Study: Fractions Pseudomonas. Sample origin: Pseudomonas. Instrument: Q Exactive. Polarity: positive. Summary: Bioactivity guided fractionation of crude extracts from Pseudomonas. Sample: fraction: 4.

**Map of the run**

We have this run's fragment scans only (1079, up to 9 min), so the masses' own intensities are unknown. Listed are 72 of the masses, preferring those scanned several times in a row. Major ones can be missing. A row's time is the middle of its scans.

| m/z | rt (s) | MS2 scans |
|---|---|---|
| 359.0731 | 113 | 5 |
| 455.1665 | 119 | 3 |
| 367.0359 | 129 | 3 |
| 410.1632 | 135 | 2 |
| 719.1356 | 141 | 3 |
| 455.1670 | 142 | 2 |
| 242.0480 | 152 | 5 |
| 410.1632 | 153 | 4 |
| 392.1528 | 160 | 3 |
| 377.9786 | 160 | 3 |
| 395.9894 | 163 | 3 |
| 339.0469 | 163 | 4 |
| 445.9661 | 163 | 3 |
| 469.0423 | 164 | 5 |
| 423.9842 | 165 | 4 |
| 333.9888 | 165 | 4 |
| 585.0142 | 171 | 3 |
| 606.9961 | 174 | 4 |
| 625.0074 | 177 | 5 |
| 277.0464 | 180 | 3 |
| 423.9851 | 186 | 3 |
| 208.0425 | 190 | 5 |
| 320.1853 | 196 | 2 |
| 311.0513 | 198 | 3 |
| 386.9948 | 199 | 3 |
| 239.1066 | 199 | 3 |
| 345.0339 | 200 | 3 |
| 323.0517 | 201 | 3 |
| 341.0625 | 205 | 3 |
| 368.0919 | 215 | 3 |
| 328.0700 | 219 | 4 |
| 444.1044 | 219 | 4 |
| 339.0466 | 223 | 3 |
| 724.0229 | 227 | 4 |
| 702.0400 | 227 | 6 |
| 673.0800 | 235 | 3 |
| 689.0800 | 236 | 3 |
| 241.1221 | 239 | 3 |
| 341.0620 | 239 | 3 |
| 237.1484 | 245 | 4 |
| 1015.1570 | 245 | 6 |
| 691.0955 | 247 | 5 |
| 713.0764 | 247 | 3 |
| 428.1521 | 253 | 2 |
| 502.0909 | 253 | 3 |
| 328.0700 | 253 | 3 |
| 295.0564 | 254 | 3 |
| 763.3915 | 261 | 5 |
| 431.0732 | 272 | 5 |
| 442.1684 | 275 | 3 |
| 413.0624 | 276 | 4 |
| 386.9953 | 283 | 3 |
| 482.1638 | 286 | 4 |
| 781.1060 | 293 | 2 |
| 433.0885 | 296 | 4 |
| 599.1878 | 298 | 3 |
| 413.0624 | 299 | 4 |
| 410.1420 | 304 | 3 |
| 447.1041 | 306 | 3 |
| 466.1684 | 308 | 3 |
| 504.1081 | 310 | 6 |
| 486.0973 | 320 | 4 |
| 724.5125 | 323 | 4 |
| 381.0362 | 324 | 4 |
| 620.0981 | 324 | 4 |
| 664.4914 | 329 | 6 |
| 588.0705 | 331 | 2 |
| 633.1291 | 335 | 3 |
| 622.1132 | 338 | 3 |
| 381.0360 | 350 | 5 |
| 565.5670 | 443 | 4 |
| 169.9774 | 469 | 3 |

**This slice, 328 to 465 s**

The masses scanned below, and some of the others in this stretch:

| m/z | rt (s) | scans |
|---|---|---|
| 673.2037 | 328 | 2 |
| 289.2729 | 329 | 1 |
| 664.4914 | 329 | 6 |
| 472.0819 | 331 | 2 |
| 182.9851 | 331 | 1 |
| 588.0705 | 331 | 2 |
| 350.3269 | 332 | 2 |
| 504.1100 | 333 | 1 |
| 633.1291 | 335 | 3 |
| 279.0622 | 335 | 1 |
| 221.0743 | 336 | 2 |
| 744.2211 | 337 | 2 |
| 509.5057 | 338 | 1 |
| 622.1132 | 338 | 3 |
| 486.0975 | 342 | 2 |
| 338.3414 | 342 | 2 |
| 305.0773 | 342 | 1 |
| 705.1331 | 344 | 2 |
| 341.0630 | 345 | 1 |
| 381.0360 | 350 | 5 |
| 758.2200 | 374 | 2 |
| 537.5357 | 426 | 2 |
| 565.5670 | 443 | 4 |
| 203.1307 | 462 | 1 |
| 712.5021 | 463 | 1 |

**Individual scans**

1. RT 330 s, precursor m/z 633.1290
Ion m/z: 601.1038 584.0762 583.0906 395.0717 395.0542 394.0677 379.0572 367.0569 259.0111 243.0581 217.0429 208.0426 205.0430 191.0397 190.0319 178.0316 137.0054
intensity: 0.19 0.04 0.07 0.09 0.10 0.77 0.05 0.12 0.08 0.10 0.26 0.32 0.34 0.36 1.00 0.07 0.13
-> Best ion formula, uncertain: C31H29N4O5S3+. Estimated probability 0.67.
Assigned peaks:
  601.1038 C30H25N4O4S3+
  583.0906 C30H23N4O3S3+
  259.0111 C11H7N4S2+
  208.0426 C10H10NO2S+
  205.0430 C10H9N2OS+
  191.0397 C10H9NOS+•
  190.0319 C10H8NOS+
  178.0316 C9H8NOS+
  137.0054 C7H5OS+

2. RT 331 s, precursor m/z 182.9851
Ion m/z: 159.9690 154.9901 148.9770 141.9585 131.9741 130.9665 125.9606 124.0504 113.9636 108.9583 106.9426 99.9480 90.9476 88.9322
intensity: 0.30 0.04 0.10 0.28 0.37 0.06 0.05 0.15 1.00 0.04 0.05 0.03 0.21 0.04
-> Reads as inorganic or metal-containing ion. Estimated probability 0.80.

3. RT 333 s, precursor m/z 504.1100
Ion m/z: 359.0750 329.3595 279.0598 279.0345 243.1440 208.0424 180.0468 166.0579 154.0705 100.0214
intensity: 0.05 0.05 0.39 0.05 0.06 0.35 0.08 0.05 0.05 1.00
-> C23H26N3O4S3+; most likely C23H25N3O4S3 as [M+H]+. No structure assigned. Estimated probability 0.77.
Assigned peaks:
  279.0598 C16H11N2OS+
  208.0424 C10H10NO2S+
  180.0468 C9H10NOS+
  100.0214 C4H6NS+

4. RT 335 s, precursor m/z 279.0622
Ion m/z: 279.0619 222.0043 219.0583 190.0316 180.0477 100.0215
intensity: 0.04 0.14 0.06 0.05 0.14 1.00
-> Formula candidates: C13H15N2OS2+ 0.90. Top candidate: [M+H]+ of C13H14N2OS2. If C13H15N2OS2+: peaks explained: 222.0043 C10H8NOS2+, 219.0583 C11H11N2OS+, 190.0316 C10H8NOS+, 180.0477 C9H10NOS+, 100.0215 C4H6NS+.

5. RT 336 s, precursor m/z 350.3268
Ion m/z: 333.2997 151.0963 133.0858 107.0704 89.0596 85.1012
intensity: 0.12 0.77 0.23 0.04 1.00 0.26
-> Tentatively 2-[2-(2-tridecoxyethoxy)ethoxy]ethanol, CCCCCCCCCCCCCOCCOCCOCCO or a related isomer (C19H40O4, [M+NH4]+). Estimated probability 0.57. Class: Organooxygen compounds.
Assigned peaks:
  333.2997 C19H41O4+
  151.0963 C6H15O4+
  85.1012 C6H13+

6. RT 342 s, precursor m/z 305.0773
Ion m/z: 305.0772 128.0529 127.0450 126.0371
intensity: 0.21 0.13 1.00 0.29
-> Best ion formula, uncertain: C15H17N2OS2+. Estimated probability 0.51.
Assigned peaks:
  305.0772 C15H17N2OS2+ (precursor)
  128.0529 C6H10NS+
  126.0371 C6H8NS+

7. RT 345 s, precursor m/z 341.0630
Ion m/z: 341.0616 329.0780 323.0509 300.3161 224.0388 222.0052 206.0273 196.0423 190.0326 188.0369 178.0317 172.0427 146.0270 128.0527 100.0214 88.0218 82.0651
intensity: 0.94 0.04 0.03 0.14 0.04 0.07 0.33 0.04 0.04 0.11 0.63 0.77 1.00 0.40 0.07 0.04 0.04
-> Best ion formula, uncertain: C14H17N2O4S2+. Estimated probability 0.58.
Assigned peaks:
  341.0616 C14H17N2O4S2+ (precursor)
  222.0052 C10H8NOS2+
  206.0273 C10H8NO2S+
  190.0326 C10H8NOS+
  188.0369 C7H10NO3S+
  178.0317 C9H8NOS+
  172.0427 C7H10NO2S+
  146.0270 C5H8NO2S+
  128.0527 C6H10NS+
  100.0214 C4H6NS+
  88.0218 C3H6NS+

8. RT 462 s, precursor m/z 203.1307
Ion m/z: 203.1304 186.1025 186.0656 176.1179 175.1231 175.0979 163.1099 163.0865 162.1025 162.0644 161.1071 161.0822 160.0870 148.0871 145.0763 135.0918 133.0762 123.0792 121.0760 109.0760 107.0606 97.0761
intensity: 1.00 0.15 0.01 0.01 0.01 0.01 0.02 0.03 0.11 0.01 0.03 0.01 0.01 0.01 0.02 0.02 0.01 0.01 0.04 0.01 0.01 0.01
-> Best ion formula, uncertain: C11H15N4+. Estimated probability 0.84.
Assigned peaks:
  203.1304 C11H15N4+ (precursor)
  186.1025 C11H12N3+
  176.1179 C10H14N3+
  175.0979 C9H11N4+
  163.1099 C9H13N3+•
  162.1025 C9H12N3+
  161.1071 C10H13N2+
  161.0822 C8H9N4+
  160.0870 C9H10N3+
  148.0871 C8H10N3+
  145.0763 C9H9N2+
  135.0918 C8H11N2+
  133.0762 C8H9N2+
  121.0760 C7H9N2+
  109.0760 C6H9N2+
  107.0606 C6H7N2+

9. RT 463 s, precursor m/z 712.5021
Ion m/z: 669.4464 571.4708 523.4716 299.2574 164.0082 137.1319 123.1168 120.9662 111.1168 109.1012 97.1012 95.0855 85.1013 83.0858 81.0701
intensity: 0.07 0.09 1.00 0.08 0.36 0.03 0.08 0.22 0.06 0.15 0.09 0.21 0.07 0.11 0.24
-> Small ions: 123.1168 C9H15+, 111.1168 C8H15+, 109.1012 C8H13+, 97.1012 C7H13+, 95.0855 C7H11+, 85.1013 C6H13+, 83.0858 C6H11+, 81.0701 C6H9+.

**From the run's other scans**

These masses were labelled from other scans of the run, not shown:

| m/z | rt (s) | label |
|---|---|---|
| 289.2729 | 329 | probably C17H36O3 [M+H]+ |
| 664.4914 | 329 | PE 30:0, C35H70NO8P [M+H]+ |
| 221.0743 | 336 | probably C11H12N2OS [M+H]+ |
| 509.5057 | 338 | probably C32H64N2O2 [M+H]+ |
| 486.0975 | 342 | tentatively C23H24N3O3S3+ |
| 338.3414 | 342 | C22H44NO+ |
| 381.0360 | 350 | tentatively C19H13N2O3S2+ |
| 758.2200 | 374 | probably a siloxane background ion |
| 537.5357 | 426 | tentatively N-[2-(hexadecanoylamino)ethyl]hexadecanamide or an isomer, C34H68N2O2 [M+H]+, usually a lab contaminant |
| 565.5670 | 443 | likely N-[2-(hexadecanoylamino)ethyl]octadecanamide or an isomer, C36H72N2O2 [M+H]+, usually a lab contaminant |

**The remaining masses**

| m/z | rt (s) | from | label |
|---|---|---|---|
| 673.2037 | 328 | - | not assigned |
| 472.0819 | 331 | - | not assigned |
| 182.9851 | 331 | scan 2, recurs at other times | probably an inorganic or metal-containing ion (perhaps background, or a peak's tail) |
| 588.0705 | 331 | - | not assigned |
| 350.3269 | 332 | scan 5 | tentatively 2-[2-(2-tridecoxyethoxy)ethoxy]ethanol or an isomer, C19H40O4 [M+NH4]+, usually a lab contaminant |
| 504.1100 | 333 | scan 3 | probably C23H25N3O4S3 [M+H]+ |
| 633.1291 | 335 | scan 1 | tentatively C31H29N4O5S3+ |
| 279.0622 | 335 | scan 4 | not assigned |
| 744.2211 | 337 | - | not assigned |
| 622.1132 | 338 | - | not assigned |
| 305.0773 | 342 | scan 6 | tentatively C15H17N2OS2+ |
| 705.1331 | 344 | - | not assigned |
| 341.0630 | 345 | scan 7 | tentatively C14H17N2O4S2+ |
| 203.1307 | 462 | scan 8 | tentatively C11H15N4+ |
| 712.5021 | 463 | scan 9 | not assigned |